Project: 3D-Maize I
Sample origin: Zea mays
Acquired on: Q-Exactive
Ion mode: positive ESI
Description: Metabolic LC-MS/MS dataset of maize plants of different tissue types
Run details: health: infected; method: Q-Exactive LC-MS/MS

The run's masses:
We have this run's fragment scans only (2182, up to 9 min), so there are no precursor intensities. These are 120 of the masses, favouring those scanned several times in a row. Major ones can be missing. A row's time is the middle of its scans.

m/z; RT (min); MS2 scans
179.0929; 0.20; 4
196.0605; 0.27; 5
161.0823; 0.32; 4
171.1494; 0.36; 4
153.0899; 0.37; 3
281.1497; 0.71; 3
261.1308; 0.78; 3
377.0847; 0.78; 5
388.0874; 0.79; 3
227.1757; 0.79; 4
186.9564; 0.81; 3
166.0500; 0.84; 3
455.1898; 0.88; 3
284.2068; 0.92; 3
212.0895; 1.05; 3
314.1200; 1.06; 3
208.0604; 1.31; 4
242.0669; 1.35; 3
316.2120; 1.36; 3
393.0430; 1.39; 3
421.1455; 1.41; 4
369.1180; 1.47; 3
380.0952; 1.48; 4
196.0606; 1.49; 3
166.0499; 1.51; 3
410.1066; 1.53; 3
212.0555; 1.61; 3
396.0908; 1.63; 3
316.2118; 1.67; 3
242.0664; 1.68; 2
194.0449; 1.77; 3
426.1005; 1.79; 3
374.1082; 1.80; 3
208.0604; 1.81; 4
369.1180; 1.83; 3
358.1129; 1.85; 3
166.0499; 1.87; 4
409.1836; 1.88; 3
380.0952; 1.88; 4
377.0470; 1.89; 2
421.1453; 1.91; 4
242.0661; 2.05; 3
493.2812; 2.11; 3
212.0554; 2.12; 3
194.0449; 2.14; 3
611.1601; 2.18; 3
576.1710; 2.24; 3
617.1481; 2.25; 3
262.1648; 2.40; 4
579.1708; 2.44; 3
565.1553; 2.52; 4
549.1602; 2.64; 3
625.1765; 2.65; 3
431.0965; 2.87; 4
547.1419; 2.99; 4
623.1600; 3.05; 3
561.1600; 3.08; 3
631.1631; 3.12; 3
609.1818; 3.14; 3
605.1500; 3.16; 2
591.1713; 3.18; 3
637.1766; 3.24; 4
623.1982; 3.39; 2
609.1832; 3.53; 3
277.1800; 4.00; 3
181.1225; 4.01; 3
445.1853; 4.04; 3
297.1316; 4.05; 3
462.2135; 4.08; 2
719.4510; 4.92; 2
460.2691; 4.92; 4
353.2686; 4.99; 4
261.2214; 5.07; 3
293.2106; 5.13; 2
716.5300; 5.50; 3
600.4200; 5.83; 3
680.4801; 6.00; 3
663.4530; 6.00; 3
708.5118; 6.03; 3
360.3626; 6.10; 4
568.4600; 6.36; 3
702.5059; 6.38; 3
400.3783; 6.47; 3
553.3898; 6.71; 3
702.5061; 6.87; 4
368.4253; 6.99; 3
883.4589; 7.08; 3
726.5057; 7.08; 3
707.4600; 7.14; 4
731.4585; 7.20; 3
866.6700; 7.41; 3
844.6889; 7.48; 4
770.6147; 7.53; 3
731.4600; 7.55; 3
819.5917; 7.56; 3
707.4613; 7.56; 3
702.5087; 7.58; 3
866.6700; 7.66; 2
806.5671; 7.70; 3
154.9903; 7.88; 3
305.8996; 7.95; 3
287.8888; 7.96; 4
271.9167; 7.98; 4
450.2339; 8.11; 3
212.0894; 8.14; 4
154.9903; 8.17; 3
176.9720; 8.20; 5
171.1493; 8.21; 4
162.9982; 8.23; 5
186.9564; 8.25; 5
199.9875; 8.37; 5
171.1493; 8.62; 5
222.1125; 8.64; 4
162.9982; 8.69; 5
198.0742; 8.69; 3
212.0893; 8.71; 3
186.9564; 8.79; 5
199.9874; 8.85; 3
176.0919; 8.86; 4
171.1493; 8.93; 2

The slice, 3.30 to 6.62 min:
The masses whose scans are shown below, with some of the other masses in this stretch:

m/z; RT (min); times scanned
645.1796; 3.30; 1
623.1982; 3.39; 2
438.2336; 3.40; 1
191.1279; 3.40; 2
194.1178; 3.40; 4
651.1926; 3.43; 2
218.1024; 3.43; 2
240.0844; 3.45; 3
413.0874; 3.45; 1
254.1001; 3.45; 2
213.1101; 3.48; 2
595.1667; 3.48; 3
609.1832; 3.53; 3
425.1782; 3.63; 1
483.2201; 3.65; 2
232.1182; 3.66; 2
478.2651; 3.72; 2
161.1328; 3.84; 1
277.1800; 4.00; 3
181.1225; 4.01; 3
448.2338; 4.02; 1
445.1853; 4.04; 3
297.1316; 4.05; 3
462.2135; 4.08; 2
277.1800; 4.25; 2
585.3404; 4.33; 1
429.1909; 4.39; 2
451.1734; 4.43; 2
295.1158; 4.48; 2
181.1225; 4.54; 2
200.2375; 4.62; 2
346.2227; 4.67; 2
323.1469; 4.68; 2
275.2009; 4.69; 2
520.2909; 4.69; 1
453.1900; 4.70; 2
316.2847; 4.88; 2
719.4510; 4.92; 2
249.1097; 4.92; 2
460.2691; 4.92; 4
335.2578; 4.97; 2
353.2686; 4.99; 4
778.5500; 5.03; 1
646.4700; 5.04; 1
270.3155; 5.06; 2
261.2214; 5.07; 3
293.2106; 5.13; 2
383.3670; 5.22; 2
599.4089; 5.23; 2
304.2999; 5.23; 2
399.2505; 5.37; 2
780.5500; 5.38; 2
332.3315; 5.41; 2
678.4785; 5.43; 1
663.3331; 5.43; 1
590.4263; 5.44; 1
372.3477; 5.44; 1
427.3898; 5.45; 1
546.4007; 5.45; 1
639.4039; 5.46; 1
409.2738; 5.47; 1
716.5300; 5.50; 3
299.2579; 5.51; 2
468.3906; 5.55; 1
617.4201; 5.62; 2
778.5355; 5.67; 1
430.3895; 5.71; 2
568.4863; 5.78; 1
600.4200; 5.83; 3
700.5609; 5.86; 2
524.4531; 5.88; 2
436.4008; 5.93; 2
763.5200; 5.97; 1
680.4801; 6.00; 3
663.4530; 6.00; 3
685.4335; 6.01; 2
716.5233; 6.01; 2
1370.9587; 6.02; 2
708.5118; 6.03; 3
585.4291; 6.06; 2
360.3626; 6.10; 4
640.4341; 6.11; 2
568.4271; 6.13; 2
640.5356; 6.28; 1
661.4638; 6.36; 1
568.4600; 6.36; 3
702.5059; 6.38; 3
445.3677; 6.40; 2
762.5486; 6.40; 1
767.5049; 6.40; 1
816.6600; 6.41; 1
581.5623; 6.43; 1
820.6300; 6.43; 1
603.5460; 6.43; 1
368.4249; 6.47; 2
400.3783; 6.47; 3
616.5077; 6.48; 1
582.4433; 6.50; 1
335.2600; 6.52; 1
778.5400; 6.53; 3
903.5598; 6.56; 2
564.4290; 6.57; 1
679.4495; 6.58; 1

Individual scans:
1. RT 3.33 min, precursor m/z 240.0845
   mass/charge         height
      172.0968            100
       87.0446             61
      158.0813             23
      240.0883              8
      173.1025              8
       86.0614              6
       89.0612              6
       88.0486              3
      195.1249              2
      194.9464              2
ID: Ion C9H15NNaO5+, likely [M+Na]+ of C9H15NO5; structure open. Another ion of the same compound would help confirm this. Confidence 0.92.
Assigned peaks: 87.0446: C4H7O2+; 158.0813: C7H12NO3+ (loss of C2H3NaO2); 172.0968: C8H14NO3+ (loss of CHNaO2)

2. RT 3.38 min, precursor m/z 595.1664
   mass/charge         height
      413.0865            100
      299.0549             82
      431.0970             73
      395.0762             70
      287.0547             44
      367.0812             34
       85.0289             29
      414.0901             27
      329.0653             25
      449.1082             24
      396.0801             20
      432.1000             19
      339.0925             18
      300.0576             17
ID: The ion is C27H31O15+. Confidence 1.00.
Assigned peaks: 85.0289: C4H5O2+; 287.0547: C15H11O6+; 299.0549: C16H11O6+; 329.0653: C17H13O7+; 339.0925: C12H19O11+; 367.0812: C20H15O7+; 413.0865: C21H17O9+; 431.0970: C21H19O10+; 449.1082: C21H21O11+

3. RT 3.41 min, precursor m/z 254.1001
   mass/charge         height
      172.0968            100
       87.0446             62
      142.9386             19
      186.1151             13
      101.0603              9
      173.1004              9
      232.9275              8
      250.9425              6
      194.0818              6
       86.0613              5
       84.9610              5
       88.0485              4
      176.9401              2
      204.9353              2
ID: Ion C10H17NNaO5+, likely [M+Na]+ of C10H17NO5; structure open. Another ion of the same compound would help confirm this. Confidence 0.91.
Assigned peaks: 87.0446: C4H7O2+; 101.0603: C5H9O2+; 172.0968: C8H14NO3+ (loss of C2H3NaO2); 194.0818: C10H12NO3+

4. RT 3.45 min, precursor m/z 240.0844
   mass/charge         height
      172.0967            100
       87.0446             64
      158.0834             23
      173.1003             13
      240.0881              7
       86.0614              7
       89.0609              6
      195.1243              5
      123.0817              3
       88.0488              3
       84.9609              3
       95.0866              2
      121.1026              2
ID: Ion C9H15NNaO5+, likely [M+Na]+ of C9H15NO5; structure open. Confidence 0.92. Class: Carboxylic acids and derivatives. Another ion of the same compound would help confirm this.
Assigned peaks: 87.0446: C4H7O2+; 172.0967: C8H14NO3+ (loss of CHNaO2)

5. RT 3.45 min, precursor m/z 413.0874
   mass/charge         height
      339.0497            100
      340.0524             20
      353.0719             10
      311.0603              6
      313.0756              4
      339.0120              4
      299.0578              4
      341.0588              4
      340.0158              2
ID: The ion is C21H17O9+. May be an in-source fragment. Confidence 0.93.
Assigned peaks: 339.0497: C18H11O7+ (loss of C3H6O2)

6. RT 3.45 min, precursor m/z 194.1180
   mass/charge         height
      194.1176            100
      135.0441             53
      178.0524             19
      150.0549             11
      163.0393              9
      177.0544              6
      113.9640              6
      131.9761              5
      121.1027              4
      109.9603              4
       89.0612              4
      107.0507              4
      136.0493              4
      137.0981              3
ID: The ion is C11H16NO2+. Confidence 0.98.
Assigned peaks: 135.0441: C8H7O2+ (loss of C3H9N); 150.0549: C8H8NO2+ (loss of C3H8); 194.1176: C11H16NO2+ (precursor)

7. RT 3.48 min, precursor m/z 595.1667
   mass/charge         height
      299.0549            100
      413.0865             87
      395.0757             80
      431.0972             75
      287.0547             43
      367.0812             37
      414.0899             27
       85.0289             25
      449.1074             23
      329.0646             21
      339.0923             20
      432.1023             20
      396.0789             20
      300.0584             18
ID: The ion is C27H31O15+. Confidence 1.00.
Assigned peaks: 85.0289: C4H5O2+; 287.0547: C15H11O6+; 299.0549: C16H11O6+; 339.0923: C12H19O11+; 367.0812: C20H15O7+; 413.0865: C21H17O9+; 431.0972: C21H19O10+; 449.1074: C21H21O11+

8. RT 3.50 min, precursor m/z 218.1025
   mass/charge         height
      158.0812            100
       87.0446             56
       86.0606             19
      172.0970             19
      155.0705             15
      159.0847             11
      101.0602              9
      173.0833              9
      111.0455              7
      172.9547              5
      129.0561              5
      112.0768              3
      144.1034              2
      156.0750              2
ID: Ion C9H16NO5+, likely [M+H]+ of C9H15NO5; structure open. Confidence 0.98.
Possible structures for C9H15NO5 [M+H]+ (probability): 2-[2-acetyloxyethyl(formyl)amino]ethyl acetate, CC(=O)OCCN(C=O)CCOC(C)=O (11%); none of these (89%)
Assigned peaks: 86.0606: C4H8NO+; 87.0446: C4H7O2+; 101.0602: C5H9O2+; 155.0705: C8H11O3+ (loss of CH5NO2); 158.0812: C7H12NO3+ (loss of C2H4O2); 172.0970: C8H14NO3+ (loss of CH2O2)

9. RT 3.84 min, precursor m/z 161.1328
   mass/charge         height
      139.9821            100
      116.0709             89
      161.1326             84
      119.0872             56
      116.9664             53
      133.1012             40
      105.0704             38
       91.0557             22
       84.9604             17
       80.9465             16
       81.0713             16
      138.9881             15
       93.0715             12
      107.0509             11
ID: The ion is C12H17+. Another ion of the same compound would help confirm this. Much of the strong signal is not assigned to this ion.

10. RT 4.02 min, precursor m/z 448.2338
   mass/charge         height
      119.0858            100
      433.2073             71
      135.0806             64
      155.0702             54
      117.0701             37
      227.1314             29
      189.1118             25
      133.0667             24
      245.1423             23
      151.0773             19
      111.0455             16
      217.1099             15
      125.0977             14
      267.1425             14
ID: Tentative composition C24H34NO7+. This scan alone may not settle the call. Confidence 0.76.
Assigned peaks: 117.0701: C9H9+; 119.0858: C9H11+; 135.0806: C9H11O+; 155.0702: C8H11O3+; 189.1118: C9H17O4+; 217.1099: C13H15NO2+•; 227.1314: C15H17NO+•; 245.1423: C15H19NO2+•

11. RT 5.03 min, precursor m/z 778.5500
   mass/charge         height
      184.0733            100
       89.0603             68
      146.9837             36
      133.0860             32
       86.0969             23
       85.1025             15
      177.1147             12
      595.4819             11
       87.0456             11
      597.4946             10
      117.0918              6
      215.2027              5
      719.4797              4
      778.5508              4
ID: Small ions: 117.0918 C6H13O2+, 89.0603 C4H9O2+, 86.0969 C5H12N+. Possible markers: 89.0603 (polyethylene glycol unit).

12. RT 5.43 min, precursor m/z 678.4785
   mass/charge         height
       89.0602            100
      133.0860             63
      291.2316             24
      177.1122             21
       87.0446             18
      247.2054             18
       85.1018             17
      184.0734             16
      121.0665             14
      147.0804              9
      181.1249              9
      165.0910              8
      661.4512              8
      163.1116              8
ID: [M+NH4]+ of C35H64O11; a weak lead is CCCCCCCCCc1ccc(OCCOCCOCCOCCOCCOCCOCCOCCOCCOCCO)cc1 or something close to it. Confidence 0.52.
Possible structures for C35H64O11 [M+NH4]+ (probability): CCCCCCCCCc1ccc(OCCOCCOCCOCCOCCOCCOCCOCCOCCOCCO)cc1 (17%); CCCCCCC(C)(C)c1ccc(OCCOCCOCCOCCOCCOCCOCCOCCOCCOCCO)cc1 (14%); CC(C)CC(C)CC(C)c1ccc(OCCOCCOCCOCCOCCOCCOCCOCCOCCOCCO)cc1 (6%); none of these (63%)
Assigned peaks: 85.1018: C6H13+; 87.0446: C4H7O2+; 89.0602: C4H9O2+; 133.0860: C6H13O3+; 147.0804: C10H11O+; 163.1116: C11H15O+; 165.0910: C10H13O2+; 177.1122: C8H17O4+; 247.2054: C17H27O+; 291.2316: C19H31O2+; 661.4512: C35H65O11+ (loss of NH3)

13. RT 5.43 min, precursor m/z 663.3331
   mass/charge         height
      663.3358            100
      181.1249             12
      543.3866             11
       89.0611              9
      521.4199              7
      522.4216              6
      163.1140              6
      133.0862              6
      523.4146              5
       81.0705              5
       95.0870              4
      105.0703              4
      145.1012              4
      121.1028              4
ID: Small ions: 145.1012 C11H13+, 133.0862 C6H13O3+, 105.0703 C8H9+, 81.0705 C6H9+. Possible markers: 133.0862 (polyethylene glycol unit).

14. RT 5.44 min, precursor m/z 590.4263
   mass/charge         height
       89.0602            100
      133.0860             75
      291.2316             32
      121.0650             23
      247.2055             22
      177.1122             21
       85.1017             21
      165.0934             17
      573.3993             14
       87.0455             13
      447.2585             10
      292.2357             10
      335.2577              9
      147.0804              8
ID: [M+NH4]+ of C31H56O9; a weak lead is CCCCCCCCCc1ccc(OCCOCCOCCOCCOCCOCCOCCOCCO)cc1 or something close to it. Confidence 0.52.
Possible structures for C31H56O9 [M+NH4]+ (probability): CCCCCCCCCc1ccc(OCCOCCOCCOCCOCCOCCOCCOCCO)cc1 (30%); CCCCCCC(C)(C)c1ccc(OCCOCCOCCOCCOCCOCCOCCOCCO)cc1 (20%); none of these (50%)
Assigned peaks: 85.1017: C6H13+; 121.0650: C8H9O+; 147.0804: C10H11O+; 247.2055: C17H27O+; 291.2316: C19H31O2+; 447.2585: C22H39O9+; 573.3993: C31H57O9+ (loss of NH3)

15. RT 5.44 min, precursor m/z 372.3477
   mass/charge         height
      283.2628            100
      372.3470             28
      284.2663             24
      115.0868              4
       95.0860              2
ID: [M]+ of C22H46NO3; probably 2-hexadecanoyloxyethyl-(2-hydroxyethyl)-dimethylazanium, CCCCCCCCCCCCCCCC(=O)OCC[N+](C)(C)CCO or a near isomer. Confidence 0.81.
Assigned peaks: 283.2628: C18H35O2+ (loss of C4H11NO); 372.3470: C22H46NO3+ (precursor)

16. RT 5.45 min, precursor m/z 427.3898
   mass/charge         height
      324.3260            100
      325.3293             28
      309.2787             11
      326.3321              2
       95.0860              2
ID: [M+H]+ of C25H50N2O3; a weak lead is carboxymethyl-dimethyl-[3-(octadecanoylamino)propyl]azanium, CCCCCCCCCCCCCCCCCC(=O)NCCC[N+](C)(C)CC(=O)[O-] or something close to it. Confidence 0.68.
Assigned peaks: 309.2787: C20H37O2+; 324.3260: C21H42NO+

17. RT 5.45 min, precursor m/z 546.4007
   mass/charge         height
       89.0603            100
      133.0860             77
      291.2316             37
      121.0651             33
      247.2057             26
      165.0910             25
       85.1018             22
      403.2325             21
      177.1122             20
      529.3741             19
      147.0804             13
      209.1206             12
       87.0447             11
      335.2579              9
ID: [M+NH4]+ of C29H52O8; a weak lead is CCCCCCCCCc1ccc(OCCOCCOCCOCCOCCOCCOCCO)cc1 or something close to it. Confidence 0.52. Class: Benzene and substituted derivatives.
Possible structures for C29H52O8 [M+NH4]+ (probability): CCCCCCCCCc1ccc(OCCOCCOCCOCCOCCOCCOCCO)cc1 (22%); CCCCCCC(C)(C)c1ccc(OCCOCCOCCOCCOCCOCCOCCO)cc1 (18%); none of these (60%)
Assigned peaks: 85.1018: C6H13+; 87.0447: C4H7O2+; 121.0651: C8H9O+; 147.0804: C10H11O+; 165.0910: C10H13O2+; 209.1206: C15H15N+•; 247.2057: C17H27O+; 291.2316: C19H31O2+; 403.2325: C20H35O8+; 529.3741: C29H53O8+ (loss of NH3)

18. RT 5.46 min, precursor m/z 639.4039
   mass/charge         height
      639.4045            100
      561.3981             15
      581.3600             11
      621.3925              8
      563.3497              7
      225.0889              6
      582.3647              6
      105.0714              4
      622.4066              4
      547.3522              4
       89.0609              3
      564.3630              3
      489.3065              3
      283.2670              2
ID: Tentative composition C40H56NaO5+. This scan alone may not settle the call.

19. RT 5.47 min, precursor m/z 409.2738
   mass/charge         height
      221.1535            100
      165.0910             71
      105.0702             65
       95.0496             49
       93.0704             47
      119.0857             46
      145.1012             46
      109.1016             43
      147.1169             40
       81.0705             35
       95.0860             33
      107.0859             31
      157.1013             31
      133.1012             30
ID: Ion C27H37O3+, likely [M+H]+ of C27H36O3; structure open. Confidence 0.82. Class: Prenol lipids.
Possible structures for C27H36O3 [M+H]+ (probability): Apo-10'-violaxanthal, CC(C=CC=O)=CC=CC=C(C)C=CC=C(C)C=CC12OC1(C)CC(O)CC2(C)C (23%); CC(C=CC=O)=CC=CC=C(C)C=CC=C(C)C1C=C2C(C)(C)CC(O)CC2(C)O1 (in silico) (5%); CC(=O)CCCC(C)(C)C(=O)C=CC(C)=CC=CC(C)=CC=CC=C(C)C=CC=O (3%); none of these (69%)
Assigned peaks: 81.0705: C6H9+; 93.0704: C7H9+; 95.0496: C6H7O+; 95.0860: C7H11+; 105.0702: C8H9+; 107.0859: C8H11+; 109.1016: C8H13+; 119.0857: C9H11+; 133.1012: C10H13+; 145.1012: C11H13+; 147.1169: C11H15+; 157.1013: C12H13+; 165.0910: C10H13O2+; 221.1535: C14H21O2+

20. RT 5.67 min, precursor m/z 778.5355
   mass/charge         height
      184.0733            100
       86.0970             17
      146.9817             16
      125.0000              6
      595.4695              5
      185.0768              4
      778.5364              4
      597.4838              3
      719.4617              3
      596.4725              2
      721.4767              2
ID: Tentative composition C42H78NNaO8P+. This scan alone may not settle the call. Confidence 0.82.
Assigned peaks: 86.0970: C5H12N+; 146.9817: C2H5NaO4P+; 778.5364: C42H78NNaO8P+ (precursor)

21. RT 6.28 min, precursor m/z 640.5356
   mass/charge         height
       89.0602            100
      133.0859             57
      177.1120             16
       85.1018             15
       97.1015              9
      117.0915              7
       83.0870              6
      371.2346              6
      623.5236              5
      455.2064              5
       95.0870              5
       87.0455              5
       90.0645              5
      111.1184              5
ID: [M+NH4]+ of C34H70O9; a weak lead is CCCCCCCCCCCCCCCCCCOCCOCCOCCOCCOCCOCCOCCOCCO or something close to it. Confidence 0.61.
Assigned peaks: 85.1018: C6H13+; 97.1015: C7H13+; 117.0915: C6H13O2+

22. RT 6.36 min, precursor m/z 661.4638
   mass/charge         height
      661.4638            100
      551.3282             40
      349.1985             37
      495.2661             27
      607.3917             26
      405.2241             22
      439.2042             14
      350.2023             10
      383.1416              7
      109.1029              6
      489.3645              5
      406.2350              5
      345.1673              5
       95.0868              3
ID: Appears at about the same time as scan 21, and together they fit one molecule, C34H70O9, as [M+NH4]+ there and [M+K]+ here. Without that clue: Tentative composition C37H66NaO8+.

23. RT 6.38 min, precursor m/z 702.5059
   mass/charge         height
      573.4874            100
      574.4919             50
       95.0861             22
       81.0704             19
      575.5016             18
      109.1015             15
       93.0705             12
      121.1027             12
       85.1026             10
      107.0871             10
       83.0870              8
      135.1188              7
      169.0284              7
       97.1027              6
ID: [M+NH4]+ of C38H69O8P; a weak lead is CCC=CCC=CCC=CCCCCCCCC(=O)OC(COC(=O)CCCCCCCCCCCCCCC)COP(=O)(O)OC or something close to it. Confidence 0.57. Class: Glycerophospholipids. This scan alone may not settle the call.
Assigned peaks: 81.0704: C6H9+; 93.0705: C7H9+; 95.0861: C7H11+; 109.1015: C8H13+; 573.4874: C37H65O4+

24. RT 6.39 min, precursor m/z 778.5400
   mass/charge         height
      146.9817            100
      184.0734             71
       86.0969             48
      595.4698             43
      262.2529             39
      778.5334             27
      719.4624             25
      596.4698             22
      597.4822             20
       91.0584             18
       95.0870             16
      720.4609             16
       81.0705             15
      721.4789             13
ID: Ion C42H78NNaO8P+, likely [M+Na]+ of C42H78NO8P; structure open. Confidence 0.89.
Assigned peaks: 81.0705: C6H9+; 86.0969: C5H12N+; 146.9817: C2H5NaO4P+; 262.2529: C18H32N+; 719.4624: C39H69NaO8P+ (loss of C3H9N); 720.4609: C38H68NNaO8P+ (loss of C4H10); 721.4789: C39H71NaO8P+ (loss of C3H7N); 778.5334: C42H78NNaO8P+ (precursor)

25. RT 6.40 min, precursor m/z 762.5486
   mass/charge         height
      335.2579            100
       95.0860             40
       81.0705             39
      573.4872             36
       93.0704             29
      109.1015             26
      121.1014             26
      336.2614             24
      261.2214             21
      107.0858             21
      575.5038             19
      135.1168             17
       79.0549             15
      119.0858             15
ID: Small ions: 135.1168 C10H15+, 121.1014 C9H13+, 119.0858 C9H11+, 109.1015 C8H13+, 107.0858 C8H11+, 95.0860 C7H11+, 93.0704 C7H9+, 81.0705 C6H9+, 79.0549 C6H7+.

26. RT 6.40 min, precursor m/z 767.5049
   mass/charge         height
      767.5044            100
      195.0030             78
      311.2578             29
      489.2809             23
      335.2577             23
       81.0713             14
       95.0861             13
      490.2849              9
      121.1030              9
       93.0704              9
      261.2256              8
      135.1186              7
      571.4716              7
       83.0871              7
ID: Small ions: 95.0861 C7H11+, 93.0704 C7H9+.

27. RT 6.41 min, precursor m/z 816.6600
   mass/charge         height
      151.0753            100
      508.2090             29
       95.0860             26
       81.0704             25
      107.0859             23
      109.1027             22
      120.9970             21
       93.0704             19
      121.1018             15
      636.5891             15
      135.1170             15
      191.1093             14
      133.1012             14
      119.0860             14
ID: Tentative composition C46H90NO10+. This scan alone may not settle the call. Confidence 0.73.
Assigned peaks: 81.0704: C6H9+; 93.0704: C7H9+; 95.0860: C7H11+; 107.0859: C8H11+; 119.0860: C9H11+; 121.1018: C9H13+; 133.1012: C10H13+; 135.1170: C10H15+; 151.0753: C9H11O2+

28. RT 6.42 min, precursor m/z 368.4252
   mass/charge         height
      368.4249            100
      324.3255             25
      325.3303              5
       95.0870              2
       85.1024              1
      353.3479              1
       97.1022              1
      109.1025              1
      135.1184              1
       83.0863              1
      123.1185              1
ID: Tentative composition C25H54N+. This scan alone may not settle the call.

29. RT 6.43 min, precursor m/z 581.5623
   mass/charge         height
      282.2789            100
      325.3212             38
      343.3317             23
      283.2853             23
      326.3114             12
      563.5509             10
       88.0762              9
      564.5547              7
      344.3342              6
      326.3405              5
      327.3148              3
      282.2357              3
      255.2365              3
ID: [M+H]+ of C36H72N2O3; a weak lead is CCCCCCCCCCCCCCCC(=O)NCCN(CCO)C(=O)CCCCCCCCCCCCCCC or something close to it. Confidence 0.58. Class: Fatty Acyls.
Assigned peaks: 88.0762: C4H10NO+; 282.2789: C18H36NO+; 325.3212: C20H41N2O+; 343.3317: C20H43N2O2+; 563.5509: C36H71N2O2+ (loss of H2O)

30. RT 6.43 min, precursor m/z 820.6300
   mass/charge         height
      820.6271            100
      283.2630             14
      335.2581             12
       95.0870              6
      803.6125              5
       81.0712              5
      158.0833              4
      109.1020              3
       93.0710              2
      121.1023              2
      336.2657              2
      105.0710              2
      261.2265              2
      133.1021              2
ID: Tentative composition C48H86NO9+. Confidence 0.51.
Assigned peaks: 93.0710: C7H9+; 105.0710: C8H9+; 109.1020: C8H13+; 121.1023: C9H13+; 133.1021: C10H13+; 283.2630: C18H35O2+; 335.2581: C21H35O3+; 336.2657: C21H36O3+•; 820.6271: C48H86NO9+ (precursor)

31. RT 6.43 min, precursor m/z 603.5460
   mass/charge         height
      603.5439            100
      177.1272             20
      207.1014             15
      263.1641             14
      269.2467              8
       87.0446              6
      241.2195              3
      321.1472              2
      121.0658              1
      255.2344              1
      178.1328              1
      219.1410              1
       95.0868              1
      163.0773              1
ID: Appears at about the same time as scan 29, and the two masses fit one molecule, C36H72N2O3, as [M+H]+ there and [M+Na]+ here. So this ion is probably C36H72N2NaO3+.

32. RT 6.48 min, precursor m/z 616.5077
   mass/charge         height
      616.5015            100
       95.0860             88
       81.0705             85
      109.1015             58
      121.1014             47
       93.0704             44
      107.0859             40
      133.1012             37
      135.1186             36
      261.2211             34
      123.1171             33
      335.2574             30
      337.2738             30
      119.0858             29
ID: Small ions: 133.1012 C10H13+, 123.1171 C9H15+, 121.1014 C9H13+, 119.0858 C9H11+, 109.1015 C8H13+, 107.0859 C8H11+, 95.0860 C7H11+, 93.0704 C7H9+, 81.0705 C6H9+.

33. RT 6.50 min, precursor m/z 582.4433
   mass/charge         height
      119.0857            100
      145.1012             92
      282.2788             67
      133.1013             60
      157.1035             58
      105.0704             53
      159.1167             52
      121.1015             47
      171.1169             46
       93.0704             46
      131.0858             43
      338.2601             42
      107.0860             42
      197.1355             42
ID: Small ions: 171.1169 C13H15+, 159.1167 C12H15+, 145.1012 C11H13+, 133.1013 C10H13+, 131.0858 C10H11+, 121.1015 C9H13+, 119.0857 C9H11+, 107.0860 C8H11+, 105.0704 C8H9+, 93.0704 C7H9+.

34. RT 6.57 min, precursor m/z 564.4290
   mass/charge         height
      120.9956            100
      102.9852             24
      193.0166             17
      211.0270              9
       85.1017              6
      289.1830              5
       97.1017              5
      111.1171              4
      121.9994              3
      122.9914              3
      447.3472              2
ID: Ion C30H62NO6S+, likely [M+NH4]+ of C30H58O6S; structure open. Confidence 0.82.
Possible structures for C30H58O6S [M+NH4]+ (probability): Propanoic acid, 3,3'-sulfonylbis-, didodecyl ester, CCCCCCCCCCCCOC(=O)CCS(=O)(=O)CCC(=O)OCCCCCCCCCCCC (46%); none of these (54%)
Assigned peaks: 85.1017: C6H13+; 97.1017: C7H13+; 102.9852: C3H3O2S+; 111.1171: C8H15+; 120.9956: C3H5O3S+; 193.0166: C6H9O5S+; 211.0270: C6H11O6S+; 289.1830: C15H29O3S+

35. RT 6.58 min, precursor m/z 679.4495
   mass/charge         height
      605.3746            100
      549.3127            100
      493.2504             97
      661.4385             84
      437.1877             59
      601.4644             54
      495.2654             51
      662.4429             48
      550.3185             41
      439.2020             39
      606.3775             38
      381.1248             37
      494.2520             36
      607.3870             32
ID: Ion C42H64O5P+, likely [M+H]+ of C42H63O5P; structure open. This scan alone may not settle the call. Confidence 0.73.
Assigned peaks: 381.1248: C22H22O4P+; 437.1877: C26H30O4P+; 493.2504: C30H38O4P+; 495.2654: C30H40O4P+; 549.3127: C34H46O4P+; 605.3746: C38H54O4P+ (loss of C4H10O); 661.4385: C42H62O4P+ (loss of H2O)

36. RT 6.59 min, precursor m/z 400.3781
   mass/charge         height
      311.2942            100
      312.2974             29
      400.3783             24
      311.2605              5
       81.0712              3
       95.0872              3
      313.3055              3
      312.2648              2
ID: Tentative composition C24H50NO3+. This scan alone may not settle the call. Confidence 0.84.
Possible structures for C24H50NO3 [M]+ (probability): 2-hydroxyethyl-dimethyl-(2-octadecanoyloxyethyl)azanium, CCCCCCCCCCCCCCCCCC(=O)OCC[N+](C)(C)CCO (33%); none of these (67%)
Assigned peaks: 311.2942: C20H39O2+ (loss of C4H11NO); 400.3783: C24H50NO3+ (precursor)

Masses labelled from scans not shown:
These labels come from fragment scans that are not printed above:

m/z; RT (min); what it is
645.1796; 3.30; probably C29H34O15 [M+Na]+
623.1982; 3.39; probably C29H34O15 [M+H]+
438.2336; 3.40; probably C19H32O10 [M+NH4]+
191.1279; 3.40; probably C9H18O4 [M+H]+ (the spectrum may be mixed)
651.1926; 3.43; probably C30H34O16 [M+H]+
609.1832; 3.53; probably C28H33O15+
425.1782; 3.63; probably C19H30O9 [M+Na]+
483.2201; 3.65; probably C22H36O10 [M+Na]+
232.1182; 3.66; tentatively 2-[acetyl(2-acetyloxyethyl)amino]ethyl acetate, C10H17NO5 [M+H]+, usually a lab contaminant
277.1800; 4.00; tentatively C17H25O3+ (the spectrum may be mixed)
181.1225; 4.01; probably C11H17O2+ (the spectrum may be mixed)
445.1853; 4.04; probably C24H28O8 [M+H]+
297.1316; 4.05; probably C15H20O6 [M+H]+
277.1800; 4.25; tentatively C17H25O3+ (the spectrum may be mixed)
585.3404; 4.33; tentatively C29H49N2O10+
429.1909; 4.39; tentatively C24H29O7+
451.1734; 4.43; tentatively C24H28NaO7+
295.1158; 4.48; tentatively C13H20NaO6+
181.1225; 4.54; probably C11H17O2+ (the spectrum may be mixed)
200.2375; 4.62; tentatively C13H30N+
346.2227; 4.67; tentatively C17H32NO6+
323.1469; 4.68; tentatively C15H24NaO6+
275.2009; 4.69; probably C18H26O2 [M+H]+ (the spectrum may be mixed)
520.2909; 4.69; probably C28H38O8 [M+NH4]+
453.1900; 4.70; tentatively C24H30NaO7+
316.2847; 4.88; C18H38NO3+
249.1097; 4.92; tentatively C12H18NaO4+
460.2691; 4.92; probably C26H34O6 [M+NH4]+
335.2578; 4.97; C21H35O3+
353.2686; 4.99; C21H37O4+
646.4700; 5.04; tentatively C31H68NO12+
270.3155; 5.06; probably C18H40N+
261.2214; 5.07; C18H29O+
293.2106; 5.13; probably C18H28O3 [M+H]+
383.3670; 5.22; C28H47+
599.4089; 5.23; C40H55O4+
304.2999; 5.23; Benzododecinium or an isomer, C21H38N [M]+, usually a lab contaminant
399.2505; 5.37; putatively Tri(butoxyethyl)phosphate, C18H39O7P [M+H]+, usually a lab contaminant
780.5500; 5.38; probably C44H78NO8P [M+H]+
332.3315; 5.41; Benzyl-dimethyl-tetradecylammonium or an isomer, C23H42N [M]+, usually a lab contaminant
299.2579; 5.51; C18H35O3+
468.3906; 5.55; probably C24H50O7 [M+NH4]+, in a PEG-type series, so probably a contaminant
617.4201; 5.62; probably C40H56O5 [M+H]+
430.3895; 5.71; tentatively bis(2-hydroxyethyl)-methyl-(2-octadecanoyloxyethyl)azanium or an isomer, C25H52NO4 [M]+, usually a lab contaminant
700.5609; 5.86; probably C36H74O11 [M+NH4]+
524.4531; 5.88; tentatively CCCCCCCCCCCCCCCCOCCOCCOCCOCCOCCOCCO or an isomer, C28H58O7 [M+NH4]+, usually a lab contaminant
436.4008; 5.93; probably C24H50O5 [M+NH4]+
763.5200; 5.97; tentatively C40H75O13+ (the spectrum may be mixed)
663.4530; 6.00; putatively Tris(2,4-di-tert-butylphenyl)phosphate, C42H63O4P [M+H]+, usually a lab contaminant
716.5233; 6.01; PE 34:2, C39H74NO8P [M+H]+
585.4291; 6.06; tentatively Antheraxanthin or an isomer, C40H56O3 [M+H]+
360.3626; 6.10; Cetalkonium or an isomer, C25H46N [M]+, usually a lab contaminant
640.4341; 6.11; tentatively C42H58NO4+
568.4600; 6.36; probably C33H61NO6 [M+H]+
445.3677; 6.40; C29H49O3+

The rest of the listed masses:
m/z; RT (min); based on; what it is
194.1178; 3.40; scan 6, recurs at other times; C11H16NO2+ (perhaps background, or a peak's tail)
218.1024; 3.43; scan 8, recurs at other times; probably C9H15NO5 [M+H]+ (perhaps background, or a peak's tail)
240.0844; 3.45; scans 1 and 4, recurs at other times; probably C9H15NO5 [M+Na]+ (perhaps background, or a peak's tail)
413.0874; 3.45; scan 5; probably C21H17O9+
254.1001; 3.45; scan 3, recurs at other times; probably C10H17NO5 [M+Na]+ (perhaps background, or a peak's tail)
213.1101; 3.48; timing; probably [M+Na]+ of the molecule that gives 191.1279 (C9H18O4)
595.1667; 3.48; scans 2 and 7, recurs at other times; C27H31O15+ (perhaps background, or a peak's tail)
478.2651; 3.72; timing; probably [M+NH4]+ of the molecule that gives 483.2201 (C22H36O10)
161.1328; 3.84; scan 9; probably C12H17+ (the spectrum may be mixed)
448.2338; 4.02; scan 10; tentatively C24H34NO7+
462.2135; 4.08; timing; probably [M+NH4]+ of the molecule that gives 445.1853 (C24H28O8)
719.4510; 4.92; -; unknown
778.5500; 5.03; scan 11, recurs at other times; unknown (perhaps background, or a peak's tail)
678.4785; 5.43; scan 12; tentatively CCCCCCCCCc1ccc(OCCOCCOCCOCCOCCOCCOCCOCCOCCOCCO)cc1 or an isomer, C35H64O11 [M+NH4]+, usually a lab contaminant
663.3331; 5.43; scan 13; unknown
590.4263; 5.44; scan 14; tentatively CCCCCCCCCc1ccc(OCCOCCOCCOCCOCCOCCOCCOCCO)cc1 or an isomer, C31H56O9 [M+NH4]+, usually a lab contaminant
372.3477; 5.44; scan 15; likely 2-hexadecanoyloxyethyl-(2-hydroxyethyl)-dimethylazanium or an isomer, C22H46NO3 [M]+
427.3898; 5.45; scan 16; tentatively carboxymethyl-dimethyl-[3-(octadecanoylamino)propyl]azanium or an isomer, C25H50N2O3 [M+H]+, usually a lab contaminant
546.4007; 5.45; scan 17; tentatively CCCCCCCCCc1ccc(OCCOCCOCCOCCOCCOCCOCCO)cc1 or an isomer, C29H52O8 [M+NH4]+, usually a lab contaminant
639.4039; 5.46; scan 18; tentatively C40H56NaO5+
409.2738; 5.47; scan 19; probably C27H36O3 [M+H]+
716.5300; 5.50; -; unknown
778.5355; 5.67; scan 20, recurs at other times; tentatively C42H78NNaO8P+ (perhaps background, or a peak's tail)
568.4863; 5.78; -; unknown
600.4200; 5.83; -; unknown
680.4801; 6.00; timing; probably [M+NH4]+ of the molecule that gives 663.4530 (putatively Tris(2,4-di-tert-butylphenyl)phosphate), usually a lab contaminant
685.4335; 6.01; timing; probably [M+Na]+ of the molecule that gives 663.4530 (putatively Tris(2,4-di-tert-butylphenyl)phosphate), usually a lab contaminant
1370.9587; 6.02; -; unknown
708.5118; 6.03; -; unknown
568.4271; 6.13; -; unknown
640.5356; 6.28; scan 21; tentatively CCCCCCCCCCCCCCCCCCOCCOCCOCCOCCOCCOCCOCCOCCO or an isomer, C34H70O9 [M+NH4]+, usually a lab contaminant
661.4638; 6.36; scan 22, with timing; tentatively C37H66NaO8+, though it may just be [M+K]+ of the molecule that gives 640.5356 (tentatively CCCCCCCCCCCCCCCCCCOCCOCCOCCOCCOCCOCCOCCOCCO or an isomer), usually a lab contaminant
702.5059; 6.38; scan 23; tentatively CCC=CCC=CCC=CCCCCCCCC(=O)OC(COC(=O)CCCCCCCCCCCCCCC)COP(=O)(O)OC or an isomer, C38H69O8P [M+NH4]+
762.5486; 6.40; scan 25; unknown
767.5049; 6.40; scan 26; unknown
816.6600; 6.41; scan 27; tentatively C46H90NO10+
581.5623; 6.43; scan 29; tentatively CCCCCCCCCCCCCCCC(=O)NCCN(CCO)C(=O)CCCCCCCCCCCCCCC or an isomer, C36H72N2O3 [M+H]+, usually a lab contaminant
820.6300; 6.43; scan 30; tentatively C48H86NO9+
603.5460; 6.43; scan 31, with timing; probably [M+Na]+ of the molecule that gives 581.5623 (C36H72N2O3), usually a lab contaminant
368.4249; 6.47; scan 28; tentatively C25H54N+
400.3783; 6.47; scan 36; tentatively C24H50NO3+
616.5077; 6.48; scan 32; unknown
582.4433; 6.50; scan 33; unknown
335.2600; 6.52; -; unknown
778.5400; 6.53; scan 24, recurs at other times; probably C42H78NO8P [M+Na]+ (perhaps background, or a peak's tail)
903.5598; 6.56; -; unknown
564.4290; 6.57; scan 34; probably C30H58O6S [M+NH4]+
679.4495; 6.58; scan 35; probably C42H63O5P [M+H]+

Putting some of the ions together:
- At 3.40 min, 2 masses probably come from one molecule, C9H18O4: 191.1279 [M+H]+ and 213.1101 [M+Na]+.
- At 3.65 min, 2 masses probably come from one molecule, C22H36O10: 483.2201 [M+Na]+ and 478.2651 [M+NH4]+.
- At 4.04 min, 2 masses probably come from one molecule, C24H28O8: 445.1853 [M+H]+ and 462.2135 [M+NH4]+.
- At 6.00 min, 3 masses probably come from one molecule, putatively Tris(2,4-di-tert-butylphenyl)phosphate (C42H63O4P), usually a lab contaminant: 663.4530 [M+H]+, 685.4335 [M+Na]+ and 680.4801 [M+NH4]+.
- At 6.43 min, 2 masses probably come from one molecule, tentatively CCCCCCCCCCCCCCCC(=O)NCCN(CCO)C(=O)CCCCCCCCCCCCCCC or an isomer (C36H72N2O3), usually a lab contaminant: 581.5623 [M+H]+ and 603.5460 [M+Na]+.